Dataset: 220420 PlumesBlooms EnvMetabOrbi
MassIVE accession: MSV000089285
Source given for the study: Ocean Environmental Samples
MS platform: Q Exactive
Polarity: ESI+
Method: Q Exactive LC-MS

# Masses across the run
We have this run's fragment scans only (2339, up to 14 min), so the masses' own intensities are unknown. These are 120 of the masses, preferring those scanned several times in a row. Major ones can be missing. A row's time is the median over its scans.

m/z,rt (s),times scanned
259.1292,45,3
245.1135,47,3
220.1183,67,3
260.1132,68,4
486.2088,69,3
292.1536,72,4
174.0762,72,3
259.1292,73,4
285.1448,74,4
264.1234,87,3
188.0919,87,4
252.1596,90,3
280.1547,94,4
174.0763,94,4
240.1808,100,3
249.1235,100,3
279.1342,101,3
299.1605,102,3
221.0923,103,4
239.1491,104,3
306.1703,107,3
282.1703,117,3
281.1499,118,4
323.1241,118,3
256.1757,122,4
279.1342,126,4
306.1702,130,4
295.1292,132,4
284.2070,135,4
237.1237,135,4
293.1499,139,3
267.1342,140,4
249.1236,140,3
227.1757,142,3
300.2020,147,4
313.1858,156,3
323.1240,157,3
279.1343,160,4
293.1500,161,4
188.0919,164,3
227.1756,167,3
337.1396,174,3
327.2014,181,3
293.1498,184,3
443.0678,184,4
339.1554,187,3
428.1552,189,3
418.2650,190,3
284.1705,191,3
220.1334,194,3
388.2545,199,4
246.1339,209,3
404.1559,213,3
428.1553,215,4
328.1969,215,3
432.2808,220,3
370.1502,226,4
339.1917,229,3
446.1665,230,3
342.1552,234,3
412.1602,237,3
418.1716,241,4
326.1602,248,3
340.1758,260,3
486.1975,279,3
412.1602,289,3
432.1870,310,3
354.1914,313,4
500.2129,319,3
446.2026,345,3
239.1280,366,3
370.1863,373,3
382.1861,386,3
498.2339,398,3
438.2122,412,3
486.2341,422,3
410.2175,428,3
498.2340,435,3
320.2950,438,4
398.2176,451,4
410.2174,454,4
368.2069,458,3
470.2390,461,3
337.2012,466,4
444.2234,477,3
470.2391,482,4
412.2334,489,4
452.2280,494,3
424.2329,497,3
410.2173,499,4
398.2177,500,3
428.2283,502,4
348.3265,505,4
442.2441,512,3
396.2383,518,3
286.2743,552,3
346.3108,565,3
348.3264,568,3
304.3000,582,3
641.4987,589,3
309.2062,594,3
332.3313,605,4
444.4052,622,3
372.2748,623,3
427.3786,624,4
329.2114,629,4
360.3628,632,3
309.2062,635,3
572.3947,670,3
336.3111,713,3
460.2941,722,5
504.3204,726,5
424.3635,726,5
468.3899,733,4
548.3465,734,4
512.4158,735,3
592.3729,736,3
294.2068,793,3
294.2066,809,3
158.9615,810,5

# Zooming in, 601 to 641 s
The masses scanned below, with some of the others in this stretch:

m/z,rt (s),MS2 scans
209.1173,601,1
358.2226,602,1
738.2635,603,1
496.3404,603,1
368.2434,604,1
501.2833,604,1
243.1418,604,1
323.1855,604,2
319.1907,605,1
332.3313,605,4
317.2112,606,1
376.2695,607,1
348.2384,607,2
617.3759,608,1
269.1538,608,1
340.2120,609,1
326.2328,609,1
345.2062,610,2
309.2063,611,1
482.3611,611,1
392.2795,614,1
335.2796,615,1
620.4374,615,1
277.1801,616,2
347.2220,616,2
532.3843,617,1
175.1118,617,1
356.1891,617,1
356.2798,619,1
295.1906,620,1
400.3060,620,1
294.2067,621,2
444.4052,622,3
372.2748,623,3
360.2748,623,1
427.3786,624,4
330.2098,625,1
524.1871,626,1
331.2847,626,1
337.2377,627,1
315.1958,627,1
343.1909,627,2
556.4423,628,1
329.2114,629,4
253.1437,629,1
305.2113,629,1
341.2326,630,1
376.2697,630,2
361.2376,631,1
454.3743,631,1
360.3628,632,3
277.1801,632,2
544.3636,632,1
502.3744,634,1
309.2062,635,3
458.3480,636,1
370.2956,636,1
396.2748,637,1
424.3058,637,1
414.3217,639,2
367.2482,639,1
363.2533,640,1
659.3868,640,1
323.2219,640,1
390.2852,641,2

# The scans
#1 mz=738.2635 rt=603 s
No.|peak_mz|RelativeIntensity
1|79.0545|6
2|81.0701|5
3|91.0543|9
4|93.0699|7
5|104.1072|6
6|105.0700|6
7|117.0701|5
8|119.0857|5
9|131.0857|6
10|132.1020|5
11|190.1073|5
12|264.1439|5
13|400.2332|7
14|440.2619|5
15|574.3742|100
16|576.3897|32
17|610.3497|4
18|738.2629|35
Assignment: Small ions: 132.1020 C6H14NO2+, 131.0857 C10H11+, 119.0857 C9H11+, 105.0700 C8H9+, 104.1072 C5H14NO+, 93.0699 C7H9+, 91.0543 C7H7+, 79.0545 C6H7+.

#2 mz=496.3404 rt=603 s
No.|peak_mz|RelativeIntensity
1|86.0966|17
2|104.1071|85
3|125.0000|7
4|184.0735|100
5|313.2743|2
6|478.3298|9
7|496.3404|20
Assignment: Level 3: LPC 16:0 | C24H50NO7P | [M+H]+.
Fragment ions:
86.0966 = C5H12N+
104.1071 = C5H14NO+
125.0000 = C2H6O4P+
184.0735 = C5H15NO4P+
478.3298 = C24H49NO6P+ (loss of H2O)
496.3404 = C24H51NO7P+ precursor

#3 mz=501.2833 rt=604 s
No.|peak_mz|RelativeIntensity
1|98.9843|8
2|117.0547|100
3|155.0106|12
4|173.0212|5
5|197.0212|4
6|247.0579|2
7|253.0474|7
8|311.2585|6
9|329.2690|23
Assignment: Tentatively the lipid LPG 16:0;O (C22H45O10P, [M+H]+).
Fragment ions:
98.9843 = H4O4P+
117.0547 = C5H9O3+
155.0106 = C3H8O5P+
173.0212 = C3H10O6P+
197.0212 = C5H10O6P+
253.0474 = C8H14O7P+
311.2585 = C19H35O3+
329.2690 = C19H37O4+ (loss of C3H9O6P)

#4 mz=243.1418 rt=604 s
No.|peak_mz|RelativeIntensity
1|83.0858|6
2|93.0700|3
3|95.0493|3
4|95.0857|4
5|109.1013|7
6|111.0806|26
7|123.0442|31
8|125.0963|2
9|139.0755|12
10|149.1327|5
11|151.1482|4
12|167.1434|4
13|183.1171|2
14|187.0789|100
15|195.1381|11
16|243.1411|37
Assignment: Ion C13H23O2S+, likely [M+H]+ of C13H22O2S; structure open.
Fragment ions:
83.0858 = C6H11+ (loss of C7H12O2S)
109.1013 = C8H13+ (loss of C5H10O2S)
111.0806 = C7H11O+ (loss of C6H12OS)
123.0442 = C7H7O2+
139.0755 = C8H11O2+ (loss of C5H12S)
149.1327 = C11H17+ (loss of C2H6O2S)
187.0789 = C9H15O2S+ (loss of C4H8)
195.1381 = C12H19O2+ (loss of CH4S)
243.1411 = C13H23O2S+ precursor

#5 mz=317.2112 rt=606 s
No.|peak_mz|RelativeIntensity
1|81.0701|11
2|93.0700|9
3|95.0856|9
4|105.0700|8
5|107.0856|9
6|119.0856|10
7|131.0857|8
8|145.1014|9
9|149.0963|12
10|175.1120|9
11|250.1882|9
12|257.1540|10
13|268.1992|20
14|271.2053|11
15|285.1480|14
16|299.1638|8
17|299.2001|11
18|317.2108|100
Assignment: The ion is C20H29O3+.
Fragment ions:
81.0701 = C6H9+
93.0700 = C7H9+
95.0856 = C7H11+
105.0700 = C8H9+
107.0856 = C8H11+
119.0856 = C9H11+ (loss of C11H18O3)
131.0857 = C10H11+ (loss of C10H18O3)
145.1014 = C11H13+ (loss of C9H16O3)
149.0963 = C10H13O+ (loss of C10H16O2)
175.1120 = C12H15O+ (loss of C8H14O2)
257.1540 = C17H21O2+ (loss of C3H8O)
271.2053 = C19H27O+ (loss of CH2O2)
299.2001 = C20H27O2+ (loss of H2O)
317.2108 = C20H29O3+ precursor

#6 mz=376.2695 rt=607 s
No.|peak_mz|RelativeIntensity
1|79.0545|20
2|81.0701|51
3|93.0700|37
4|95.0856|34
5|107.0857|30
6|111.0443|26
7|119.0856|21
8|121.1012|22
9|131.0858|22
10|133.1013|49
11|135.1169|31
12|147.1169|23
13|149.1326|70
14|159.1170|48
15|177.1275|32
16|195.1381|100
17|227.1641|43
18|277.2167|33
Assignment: Ion C19H38NO6+, likely [M+NH4]+ of C19H34O6; structure open.
Fragment ions:
79.0545 = C6H7+
81.0701 = C6H9+
93.0700 = C7H9+
95.0856 = C7H11+
107.0857 = C8H11+
111.0443 = C6H7O2+
119.0856 = C9H11+
121.1012 = C9H13+
131.0858 = C10H11+
133.1013 = C10H13+
135.1169 = C10H15+
147.1169 = C11H15+
149.1326 = C11H17+
159.1170 = C12H15+
177.1275 = C12H17O+
195.1381 = C12H19O2+
227.1641 = C13H23O3+ (loss of C6H15NO3)
277.2167 = C18H29O2+

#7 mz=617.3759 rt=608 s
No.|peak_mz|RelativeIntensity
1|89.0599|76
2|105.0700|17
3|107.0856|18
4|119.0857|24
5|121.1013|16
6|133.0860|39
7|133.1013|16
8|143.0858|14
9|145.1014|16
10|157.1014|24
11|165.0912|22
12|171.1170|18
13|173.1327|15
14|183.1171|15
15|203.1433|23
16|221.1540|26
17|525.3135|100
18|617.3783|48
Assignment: Small ions: 173.1327 C13H17+, 171.1170 C13H15+, 165.0912 C10H13O2+, 157.1014 C12H13+, 145.1014 C11H13+, 143.0858 C11H11+, 133.1013 C10H13+, 133.0860 C6H13O3+, 121.1013 C9H13+, 119.0857 C9H11+, 107.0856 C8H11+, 105.0700 C8H9+, 89.0599 C4H9O2+. Often a marker: 133.0860 (polyethylene glycol unit), 89.0599 (polyethylene glycol unit); isomers are possible. Tentative formulas, best first: C29H53N4O10+ 0.24.

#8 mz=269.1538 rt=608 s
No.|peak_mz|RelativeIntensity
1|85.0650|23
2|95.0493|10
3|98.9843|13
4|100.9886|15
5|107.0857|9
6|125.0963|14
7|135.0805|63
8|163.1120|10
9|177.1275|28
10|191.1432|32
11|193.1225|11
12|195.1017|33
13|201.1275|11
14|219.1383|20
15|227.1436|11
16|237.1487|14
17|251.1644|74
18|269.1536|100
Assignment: Tentative composition C18H21O2+. This spectrum alone may not be enough to confirm it.
Fragment ions:
85.0650 = C5H9O+ (loss of C13H12O)
95.0493 = C6H7O+ (loss of C12H14O)
107.0857 = C8H11+ (loss of C10H10O2)
125.0963 = C8H13O+ (loss of C10H8O)
135.0805 = C9H11O+ (loss of C9H10O)
163.1120 = C11H15O+ (loss of C7H6O)
177.1275 = C12H17O+ (loss of C6H4O)
193.1225 = C12H17O2+ (loss of C6H4)
201.1275 = C14H17O+ (loss of C4H4O)
219.1383 = C14H19O2+ (loss of C4H2)
227.1436 = C16H19O+ (loss of C2H2O)
269.1536 = C18H21O2+ precursor

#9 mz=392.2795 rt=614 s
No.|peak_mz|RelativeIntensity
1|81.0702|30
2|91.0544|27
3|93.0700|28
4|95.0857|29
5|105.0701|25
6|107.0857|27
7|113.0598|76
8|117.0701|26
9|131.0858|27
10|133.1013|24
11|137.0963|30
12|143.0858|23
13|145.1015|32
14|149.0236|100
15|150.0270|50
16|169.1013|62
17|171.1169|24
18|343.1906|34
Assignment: Tentative composition C23H38NO4+.
Fragment ions:
81.0702 = C6H9+
91.0544 = C7H7+
93.0700 = C7H9+
95.0857 = C7H11+
105.0701 = C8H9+
107.0857 = C8H11+
113.0598 = C6H9O2+
117.0701 = C9H9+
131.0858 = C10H11+
133.1013 = C10H13+
137.0963 = C9H13O+
143.0858 = C11H11+
145.1015 = C11H13+
149.0236 = C8H5O3+
169.1013 = C13H13+
171.1169 = C13H15+

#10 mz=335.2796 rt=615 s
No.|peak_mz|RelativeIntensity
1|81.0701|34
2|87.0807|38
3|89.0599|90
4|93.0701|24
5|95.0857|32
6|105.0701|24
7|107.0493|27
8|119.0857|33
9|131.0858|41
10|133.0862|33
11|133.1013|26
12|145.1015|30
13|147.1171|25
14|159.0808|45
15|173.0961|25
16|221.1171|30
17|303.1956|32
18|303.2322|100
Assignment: Ion C18H39O5+, likely [M+H]+ of C18H38O5; structure open. Likely class: Organooxygen compounds.
Fragment ions:
81.0701 = C6H9+
87.0807 = C5H11O+
93.0701 = C7H9+
95.0857 = C7H11+
105.0701 = C8H9+
107.0493 = C7H7O+
119.0857 = C9H11+
131.0858 = C10H11+
133.1013 = C10H13+
145.1015 = C11H13+
147.1171 = C11H15+
Structure candidates for C18H38O5 [M+H]+, most likely first:
2-[2-[2-(2-decoxyethoxy)ethoxy]ethoxy]ethanol, CCCCCCCCCCOCCOCCOCCOCCO: 17%
something else: 83%

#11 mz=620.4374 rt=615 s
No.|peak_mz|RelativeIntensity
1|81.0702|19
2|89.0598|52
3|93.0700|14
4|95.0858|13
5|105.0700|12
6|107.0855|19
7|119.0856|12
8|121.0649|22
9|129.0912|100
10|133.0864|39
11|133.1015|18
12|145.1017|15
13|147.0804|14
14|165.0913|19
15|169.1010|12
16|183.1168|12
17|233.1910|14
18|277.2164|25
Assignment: Tentative composition C32H62NO10+. This spectrum alone may not be enough to confirm it.
Fragment ions:
81.0702 = C6H9+
89.0598 = C4H9O2+
93.0700 = C7H9+
95.0858 = C7H11+
105.0700 = C8H9+
107.0855 = C8H11+
119.0856 = C9H11+
121.0649 = C8H9O+
129.0912 = C7H13O2+
133.0864 = C6H13O3+
133.1015 = C10H13+
145.1017 = C11H13+
147.0804 = C10H11O+
165.0913 = C10H13O2+
169.1010 = C13H13+
183.1168 = C14H15+
233.1910 = C16H25O+
277.2164 = C18H29O2+
Structure candidates for C32H58O10 [M+NH4]+, most likely first:
Igepal CA, CC(C)(C)CC(C)(C)c1ccc(OCCOCCOCCOCCOCCOCCOCCOCCOCCO)cc1: 35%
CCCCCCCCc1ccc(OCCOCCOCCOCCOCCOCCOCCOCCOCCO)cc1: 7%
something else: 58%

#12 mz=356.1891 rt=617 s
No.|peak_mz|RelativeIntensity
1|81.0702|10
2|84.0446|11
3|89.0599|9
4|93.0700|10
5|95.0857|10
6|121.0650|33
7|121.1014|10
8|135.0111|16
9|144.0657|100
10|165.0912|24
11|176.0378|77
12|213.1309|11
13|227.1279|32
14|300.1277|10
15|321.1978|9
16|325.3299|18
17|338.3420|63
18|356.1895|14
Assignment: Small ions: 144.0657 C6H10NO3+, 121.1014 C9H13+, 121.0650 C8H9O+, 95.0857 C7H11+, 93.0700 C7H9+, 89.0599 C4H9O2+, 84.0446 C4H6NO+, 81.0702 C6H9+.

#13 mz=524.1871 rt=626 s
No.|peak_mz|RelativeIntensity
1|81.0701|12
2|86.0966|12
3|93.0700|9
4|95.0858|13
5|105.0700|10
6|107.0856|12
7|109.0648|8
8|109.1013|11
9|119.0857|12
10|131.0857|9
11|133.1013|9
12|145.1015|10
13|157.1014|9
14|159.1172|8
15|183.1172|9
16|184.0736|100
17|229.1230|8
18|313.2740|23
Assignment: Small ions: 159.1172 C12H15+, 157.1014 C12H13+, 145.1015 C11H13+, 133.1013 C10H13+, 131.0857 C10H11+, 119.0857 C9H11+, 109.1013 C8H13+, 109.0648 C7H9O+, 107.0856 C8H11+, 105.0700 C8H9+, 95.0858 C7H11+, 93.0700 C7H9+, 86.0966 C5H12N+, 81.0701 C6H9+. Tentative formulas, best first: C35H26NO4+ 0.18.

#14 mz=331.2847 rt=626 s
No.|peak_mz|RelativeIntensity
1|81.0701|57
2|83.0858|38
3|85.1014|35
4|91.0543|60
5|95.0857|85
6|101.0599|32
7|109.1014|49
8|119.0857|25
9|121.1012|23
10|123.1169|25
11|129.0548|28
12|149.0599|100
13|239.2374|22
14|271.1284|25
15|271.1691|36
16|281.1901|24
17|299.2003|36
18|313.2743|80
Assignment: Ion C19H39O4+, likely [M+H]+ of C19H38O4; structure open.
Fragment ions:
81.0701 = C6H9+
83.0858 = C6H11+
85.1014 = C6H13+
91.0543 = C7H7+
95.0857 = C7H11+
101.0599 = C5H9O2+
109.1014 = C8H13+
119.0857 = C9H11+
121.1012 = C9H13+
123.1169 = C9H15+
129.0548 = C6H9O3+
239.2374 = C16H31O+ (loss of C3H8O3)
313.2743 = C19H37O3+ (loss of H2O)

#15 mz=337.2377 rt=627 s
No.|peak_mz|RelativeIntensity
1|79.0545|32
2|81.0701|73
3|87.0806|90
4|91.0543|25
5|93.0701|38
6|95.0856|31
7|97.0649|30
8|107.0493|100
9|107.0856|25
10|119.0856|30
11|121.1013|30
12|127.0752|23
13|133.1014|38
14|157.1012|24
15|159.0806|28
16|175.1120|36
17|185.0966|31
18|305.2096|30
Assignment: The ion is C20H33O4+.
Fragment ions:
79.0545 = C6H7+
81.0701 = C6H9+
87.0806 = C5H11O+
91.0543 = C7H7+
93.0701 = C7H9+
95.0856 = C7H11+
97.0649 = C6H9O+
107.0493 = C7H7O+
107.0856 = C8H11+
119.0856 = C9H11+
121.1013 = C9H13+
127.0752 = C7H11O2+
133.1014 = C10H13+
157.1012 = C12H13+
159.0806 = C11H11O+
175.1120 = C12H15O+ (loss of C8H18O3)
185.0966 = C13H13O+

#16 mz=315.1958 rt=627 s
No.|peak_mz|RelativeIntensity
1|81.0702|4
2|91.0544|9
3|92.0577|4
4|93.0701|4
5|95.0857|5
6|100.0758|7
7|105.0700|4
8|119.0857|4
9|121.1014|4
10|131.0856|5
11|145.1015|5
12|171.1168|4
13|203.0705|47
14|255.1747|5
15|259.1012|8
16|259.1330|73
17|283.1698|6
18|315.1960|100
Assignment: The ion is C20H27O3+.
Fragment ions:
81.0702 = C6H9+
91.0544 = C7H7+
93.0701 = C7H9+
95.0857 = C7H11+
105.0700 = C8H9+
119.0857 = C9H11+ (loss of C11H16O3)
121.1014 = C9H13+ (loss of C11H14O3)
131.0856 = C10H11+ (loss of C10H16O3)
145.1015 = C11H13+ (loss of C9H14O3)
171.1168 = C13H15+ (loss of C7H12O3)
203.0705 = C12H11O3+ (loss of C8H16)
255.1747 = C18H23O+ (loss of C2H4O2)
259.1330 = C16H19O3+ (loss of C4H8)
283.1698 = C19H23O2+ (loss of CH4O)
315.1960 = C20H27O3+ precursor

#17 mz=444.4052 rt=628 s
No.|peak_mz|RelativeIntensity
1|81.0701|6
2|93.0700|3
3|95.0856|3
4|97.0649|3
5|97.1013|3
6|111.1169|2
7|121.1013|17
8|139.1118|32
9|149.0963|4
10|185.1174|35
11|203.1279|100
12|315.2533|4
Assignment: The ion is C26H54NO4+. Likely class: Fatty Acyls.
Fragment ions:
81.0701 = C6H9+
121.1013 = C9H13+
139.1118 = C9H15O+
185.1174 = C10H17O3+
203.1279 = C10H19O4+
315.2533 = C18H35O4+ (loss of C8H19N)

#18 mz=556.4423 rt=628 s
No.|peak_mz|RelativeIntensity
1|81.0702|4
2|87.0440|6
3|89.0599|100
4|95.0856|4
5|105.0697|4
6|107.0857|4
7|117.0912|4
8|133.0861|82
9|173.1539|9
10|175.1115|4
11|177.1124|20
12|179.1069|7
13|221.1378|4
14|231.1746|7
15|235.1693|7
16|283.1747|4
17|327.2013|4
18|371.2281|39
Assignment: [M+NH4]+ of C28H58O9; probably Octaethylene glycol monododecyl ether, CCCCCCCCCCCCOCCOCCOCCOCCOCCOCCOCCOCCO or a near isomer. Likely class: Organooxygen compounds.
Fragment ions:
81.0702 = C6H9+
87.0440 = C4H7O2+
89.0599 = C4H9O2+
117.0912 = C6H13O2+
133.0861 = C6H13O3+
173.1539 = C10H21O2+
175.1115 = C12H15O+
177.1124 = C8H17O4+
179.1069 = C11H15O2+
231.1746 = C16H23O+
235.1693 = C15H23O2+
283.1747 = C12H27O7+
371.2281 = C16H35O9+ (loss of C12H27N)

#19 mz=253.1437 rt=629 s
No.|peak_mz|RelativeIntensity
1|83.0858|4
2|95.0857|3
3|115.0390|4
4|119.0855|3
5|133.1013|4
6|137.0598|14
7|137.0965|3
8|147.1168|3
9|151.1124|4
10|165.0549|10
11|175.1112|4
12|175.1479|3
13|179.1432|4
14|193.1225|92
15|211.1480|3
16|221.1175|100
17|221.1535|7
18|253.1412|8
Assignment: Ion C14H21O4+, likely [M+H]+ of C14H20O4; structure open.
Fragment ions:
133.1013 = C10H13+ (loss of C4H8O4)
137.0598 = C8H9O2+ (loss of C6H12O2)
165.0549 = C9H9O3+ (loss of C5H12O)
179.1432 = C12H19O+ (loss of C2H2O3)
193.1225 = C12H17O2+ (loss of C2H4O2)
221.1175 = C13H17O3+ (loss of CH4O)
253.1412 = C14H21O4+ precursor
Structure candidates for C14H20O4 [M+H]+, most likely first:
COC(=O)CCC(=O)C1=C(C)C(=O)CCC1(C)C (in silico): 9%
COC(=O)C1(C)CC2C(=O)CC1(C)C(=O)C2(C)C: 7%
something else: 84%

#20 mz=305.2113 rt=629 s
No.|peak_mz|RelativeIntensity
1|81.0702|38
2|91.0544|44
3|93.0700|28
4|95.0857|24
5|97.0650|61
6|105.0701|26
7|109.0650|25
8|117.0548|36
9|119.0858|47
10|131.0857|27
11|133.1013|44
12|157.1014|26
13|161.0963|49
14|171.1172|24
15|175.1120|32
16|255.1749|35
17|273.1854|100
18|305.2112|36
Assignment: The ion is C19H29O3+.
Fragment ions:
81.0702 = C6H9+
91.0544 = C7H7+
93.0700 = C7H9+
95.0857 = C7H11+
97.0650 = C6H9O+
105.0701 = C8H9+
109.0650 = C7H9O+ (loss of C12H20O2)
117.0548 = C5H9O3+ (loss of C14H20)
119.0858 = C9H11+ (loss of C10H18O3)
131.0857 = C10H11+ (loss of C9H18O3)
133.1013 = C10H13+ (loss of C9H16O3)
157.1014 = C12H13+ (loss of C7H16O3)
161.0963 = C11H13O+ (loss of C8H16O2)
171.1172 = C13H15+ (loss of C6H14O3)
175.1120 = C12H15O+ (loss of C7H14O2)
255.1749 = C18H23O+
273.1854 = C18H25O2+ (loss of CH4O)
305.2112 = C19H29O3+ precursor

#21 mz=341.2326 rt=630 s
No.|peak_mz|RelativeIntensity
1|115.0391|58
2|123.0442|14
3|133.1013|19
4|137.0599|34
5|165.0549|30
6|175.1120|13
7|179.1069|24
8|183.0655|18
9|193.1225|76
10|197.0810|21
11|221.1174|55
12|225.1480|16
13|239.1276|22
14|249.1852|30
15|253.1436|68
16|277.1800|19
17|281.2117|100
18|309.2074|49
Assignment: Ion C19H33O5+, likely [M+H]+ of C19H32O5; structure open.
Fragment ions:
115.0391 = C5H7O3+
123.0442 = C7H7O2+
133.1013 = C10H13+
137.0599 = C8H9O2+
165.0549 = C9H9O3+
175.1120 = C12H15O+
179.1069 = C11H15O2+ (loss of C8H18O3)
183.0655 = C9H11O4+ (loss of C10H22O)
193.1225 = C12H17O2+ (loss of C7H16O3)
197.0810 = C10H13O4+ (loss of C9H20O)
225.1480 = C13H21O3+ (loss of C6H12O2)
239.1276 = C13H19O4+ (loss of C6H14O)
249.1852 = C16H25O2+ (loss of C3H8O3)
253.1436 = C14H21O4+ (loss of C5H12O)
277.1800 = C17H25O3+
281.2117 = C17H29O3+ (loss of C2H4O2)
309.2074 = C18H29O4+ (loss of CH4O)

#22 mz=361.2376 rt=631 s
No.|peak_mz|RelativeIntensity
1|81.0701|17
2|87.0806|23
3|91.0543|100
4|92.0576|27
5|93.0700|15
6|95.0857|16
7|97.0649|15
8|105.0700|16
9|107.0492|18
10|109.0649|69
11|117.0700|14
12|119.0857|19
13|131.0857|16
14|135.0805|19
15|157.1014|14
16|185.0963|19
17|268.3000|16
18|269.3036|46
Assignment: Ion C22H33O4+, likely [M+H]+ of C22H32O4; structure open.
Fragment ions:
81.0701 = C6H9+
87.0806 = C5H11O+
91.0543 = C7H7+
93.0700 = C7H9+
95.0857 = C7H11+
97.0649 = C6H9O+
105.0700 = C8H9+
107.0492 = C7H7O+
109.0649 = C7H9O+
117.0700 = C9H9+
119.0857 = C9H11+
131.0857 = C10H11+
135.0805 = C9H11O+
157.1014 = C12H13+
185.0963 = C13H13O+ (loss of C9H20O3)
Structure candidates for C22H32O4 [M+H]+, most likely first:
Iloprost, CC#CCC(C)C(O)C=CC1C(O)CC2CC(=CCCCC(=O)O)CC21: 29%
something else: 71%

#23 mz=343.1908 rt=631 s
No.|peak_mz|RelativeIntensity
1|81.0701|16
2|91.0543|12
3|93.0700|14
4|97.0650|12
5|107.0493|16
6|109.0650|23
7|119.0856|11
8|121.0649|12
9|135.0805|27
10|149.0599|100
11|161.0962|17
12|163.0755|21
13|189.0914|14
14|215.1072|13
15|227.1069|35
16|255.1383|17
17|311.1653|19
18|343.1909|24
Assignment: The ion is C21H27O4+.
Fragment ions:
81.0701 = C6H9+
91.0543 = C7H7+
93.0700 = C7H9+
97.0650 = C6H9O+
107.0493 = C7H7O+
109.0650 = C7H9O+
119.0856 = C9H11+
121.0649 = C8H9O+
135.0805 = C9H11O+
149.0599 = C9H9O2+ (loss of C12H18O2)
161.0962 = C11H13O+ (loss of C10H14O3)
163.0755 = C10H11O2+ (loss of C11H16O2)
189.0914 = C12H13O2+ (loss of C9H14O2)
215.1072 = C14H15O2+ (loss of C7H12O2)
227.1069 = C15H15O2+ (loss of C6H12O2)
255.1383 = C17H19O2+ (loss of C4H8O2)
311.1653 = C20H23O3+ (loss of CH4O)
343.1909 = C21H27O4+ precursor

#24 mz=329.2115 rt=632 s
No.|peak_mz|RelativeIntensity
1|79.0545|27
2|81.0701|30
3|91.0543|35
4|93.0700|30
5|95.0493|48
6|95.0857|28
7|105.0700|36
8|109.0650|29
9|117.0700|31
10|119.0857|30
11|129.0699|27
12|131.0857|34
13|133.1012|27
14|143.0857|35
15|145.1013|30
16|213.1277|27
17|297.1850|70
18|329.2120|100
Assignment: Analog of 9-hydroxy-1,4a-dimethyl-7-propan-2-yl-2,3,4,9,10,10a-hexahydrophenanthrene-1-carboxylic acid (CC(C)c1ccc2c(c1)C(O)CC1C(C)(C(=O)O)CCCC21C); mass difference +12.0000, +C. Likely C21H28O3, observed as [M+H]+. The formula is firmer than the structure.
Fragment ions:
79.0545 = C6H7+
81.0701 = C6H9+
91.0543 = C7H7+
93.0700 = C7H9+
95.0493 = C6H7O+
95.0857 = C7H11+
105.0700 = C8H9+
117.0700 = C9H9+
119.0857 = C9H11+
129.0699 = C10H9+
131.0857 = C10H11+ (loss of C11H18O3)
133.1012 = C10H13+ (loss of C11H16O3)
143.0857 = C11H11+ (loss of C10H18O3)
145.1013 = C11H13+ (loss of C10H16O3)
213.1277 = C15H17O+ (loss of C6H12O2)
329.2120 = C21H29O3+ precursor

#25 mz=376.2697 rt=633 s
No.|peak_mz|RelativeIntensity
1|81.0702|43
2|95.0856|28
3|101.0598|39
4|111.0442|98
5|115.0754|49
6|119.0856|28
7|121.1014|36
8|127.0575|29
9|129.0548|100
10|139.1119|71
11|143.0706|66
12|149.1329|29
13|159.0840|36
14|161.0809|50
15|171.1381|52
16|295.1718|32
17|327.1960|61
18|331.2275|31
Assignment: Ion C19H38NO6+, likely [M+NH4]+ of C19H34O6; structure open.
Fragment ions:
81.0702 = C6H9+
95.0856 = C7H11+
101.0598 = C5H9O2+
111.0442 = C6H7O2+
115.0754 = C6H11O2+
119.0856 = C9H11+
121.1014 = C9H13+
129.0548 = C6H9O3+
139.1119 = C9H15O+
143.0706 = C7H11O3+
149.1329 = C11H17+
161.0809 = C7H13O4+
171.1381 = C10H19O2+
Structure candidates for C19H34O6 [M+NH4]+, most likely first:
O=C(O)CCCCCCCCCCCOC(=O)CCCCCC(=O)O (in silico): 12%
COC(=O)CCCCCCCCCCOC(=O)CCCCCC(=O)O (in silico): 3%
something else: 85%

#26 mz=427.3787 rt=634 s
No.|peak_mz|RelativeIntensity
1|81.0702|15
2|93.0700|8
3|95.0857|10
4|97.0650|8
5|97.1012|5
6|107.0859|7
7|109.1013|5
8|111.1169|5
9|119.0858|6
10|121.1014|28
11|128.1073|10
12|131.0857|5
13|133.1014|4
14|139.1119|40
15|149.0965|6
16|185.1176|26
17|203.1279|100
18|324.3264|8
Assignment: Ion C26H51O4+, likely [M+H]+ of C26H50O4; structure open. Likely class: Fatty Acyls.
Fragment ions:
81.0702 = C6H9+
93.0700 = C7H9+
95.0857 = C7H11+
97.0650 = C6H9O+
97.1012 = C7H13+
107.0859 = C8H11+
109.1013 = C8H13+
111.1169 = C8H15+
119.0858 = C9H11+
121.1014 = C9H13+
131.0857 = C10H11+
133.1014 = C10H13+
139.1119 = C9H15O+
149.0965 = C10H13O+
185.1176 = C10H17O3+
203.1279 = C10H19O4+
Structure candidates for C26H50O4 [M+H]+, most likely first:
bis (2ethylhexyl) sebacate, CCCCC(CC)COC(=O)CCCCCCCCC(=O)OCC(CC)CCCC: 23%
Dioctyl sebacate, CCCCCCCCOC(=O)CCCCCCCCC(=O)OCCCCCCCC: 9%
10-O-(2-ethylhexyl) 1-O-octyl decanedioate, CCCCCCCCOC(=O)CCCCCCCCC(=O)OCC(CC)CCCC: 5%
bis(6-methylheptyl) decanedioate, CC(C)CCCCCOC(=O)CCCCCCCCC(=O)OCCCCCC(C)C: 4%
something else: 59%

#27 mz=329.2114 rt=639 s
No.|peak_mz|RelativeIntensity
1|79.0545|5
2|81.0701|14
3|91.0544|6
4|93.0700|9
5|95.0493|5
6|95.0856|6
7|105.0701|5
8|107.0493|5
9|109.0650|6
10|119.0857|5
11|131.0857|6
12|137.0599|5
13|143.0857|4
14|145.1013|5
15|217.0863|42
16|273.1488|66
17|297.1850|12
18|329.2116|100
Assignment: The ion is C21H29O3+.
Fragment ions:
79.0545 = C6H7+
81.0701 = C6H9+
91.0544 = C7H7+
93.0700 = C7H9+
95.0493 = C6H7O+
95.0856 = C7H11+
105.0701 = C8H9+
107.0493 = C7H7O+
109.0650 = C7H9O+
119.0857 = C9H11+
131.0857 = C10H11+ (loss of C11H18O3)
137.0599 = C8H9O2+ (loss of C13H20O)
143.0857 = C11H11+ (loss of C10H18O3)
145.1013 = C11H13+ (loss of C10H16O3)
217.0863 = C13H13O3+ (loss of C8H16)
273.1488 = C17H21O3+ (loss of C4H8)
297.1850 = C20H25O2+ (loss of CH4O)
329.2116 = C21H29O3+ precursor

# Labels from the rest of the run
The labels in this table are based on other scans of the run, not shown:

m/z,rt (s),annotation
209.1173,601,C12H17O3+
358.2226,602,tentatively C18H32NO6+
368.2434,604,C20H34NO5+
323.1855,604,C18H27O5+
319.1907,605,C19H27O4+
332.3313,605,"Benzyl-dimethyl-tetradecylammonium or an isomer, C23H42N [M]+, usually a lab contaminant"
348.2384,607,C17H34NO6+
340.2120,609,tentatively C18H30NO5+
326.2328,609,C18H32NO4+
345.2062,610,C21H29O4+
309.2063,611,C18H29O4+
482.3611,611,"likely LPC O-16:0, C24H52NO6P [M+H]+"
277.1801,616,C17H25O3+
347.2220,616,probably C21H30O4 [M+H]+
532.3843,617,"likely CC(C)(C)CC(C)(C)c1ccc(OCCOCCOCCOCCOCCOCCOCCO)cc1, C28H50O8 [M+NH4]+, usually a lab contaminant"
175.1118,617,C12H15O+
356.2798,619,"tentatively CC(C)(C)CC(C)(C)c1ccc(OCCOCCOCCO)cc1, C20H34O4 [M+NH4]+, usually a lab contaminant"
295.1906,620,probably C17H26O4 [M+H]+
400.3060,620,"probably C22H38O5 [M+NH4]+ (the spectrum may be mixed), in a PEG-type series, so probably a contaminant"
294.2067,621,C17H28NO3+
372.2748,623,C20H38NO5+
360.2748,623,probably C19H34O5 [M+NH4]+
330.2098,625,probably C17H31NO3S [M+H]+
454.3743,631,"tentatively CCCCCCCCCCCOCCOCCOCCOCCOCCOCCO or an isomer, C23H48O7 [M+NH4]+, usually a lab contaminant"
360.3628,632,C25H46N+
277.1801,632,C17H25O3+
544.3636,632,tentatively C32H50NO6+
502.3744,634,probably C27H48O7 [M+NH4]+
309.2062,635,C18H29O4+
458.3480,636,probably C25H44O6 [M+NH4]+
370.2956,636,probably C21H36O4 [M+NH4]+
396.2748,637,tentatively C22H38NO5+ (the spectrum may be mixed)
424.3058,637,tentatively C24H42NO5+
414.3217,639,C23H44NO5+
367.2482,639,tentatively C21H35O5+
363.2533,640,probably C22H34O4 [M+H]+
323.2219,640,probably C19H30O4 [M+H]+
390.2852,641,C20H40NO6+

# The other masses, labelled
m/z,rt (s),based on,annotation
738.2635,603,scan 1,unlabelled
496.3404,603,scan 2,"LPC 16:0, C24H50NO7P [M+H]+"
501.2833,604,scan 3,"tentatively LPG 16:0;O, C22H45O10P [M+H]+"
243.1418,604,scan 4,probably C13H22O2S [M+H]+
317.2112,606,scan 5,C20H29O3+
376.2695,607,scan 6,probably C19H34O6 [M+NH4]+
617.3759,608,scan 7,unlabelled
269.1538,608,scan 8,tentatively C18H21O2+
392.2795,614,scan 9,tentatively C23H38NO4+
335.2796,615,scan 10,probably C18H38O5 [M+H]+
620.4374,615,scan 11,tentatively C32H62NO10+
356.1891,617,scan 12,unlabelled
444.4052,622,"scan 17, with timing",probably [M+NH4]+ of the molecule that gives 427.3786 (C26H50O4)
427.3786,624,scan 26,probably C26H50O4 [M+H]+
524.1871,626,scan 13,unlabelled
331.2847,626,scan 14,probably C19H38O4 [M+H]+
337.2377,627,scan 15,C20H33O4+
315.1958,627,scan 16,C20H27O3+
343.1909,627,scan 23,C21H27O4+
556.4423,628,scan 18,"likely Octaethylene glycol monododecyl ether or an isomer, C28H58O9 [M+NH4]+, usually a lab contaminant"
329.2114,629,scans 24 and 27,probably C21H28O3 [M+H]+
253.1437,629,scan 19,probably C14H20O4 [M+H]+
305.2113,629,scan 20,C19H29O3+
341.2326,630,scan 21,probably C19H32O5 [M+H]+
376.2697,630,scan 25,probably C19H34O6 [M+NH4]+
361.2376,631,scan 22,probably C22H32O4 [M+H]+
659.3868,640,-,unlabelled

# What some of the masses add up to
- At 624 s, 2 masses probably come from one molecule, C26H50O4: 427.3786 [M+H]+ and 444.4052 [M+NH4]+.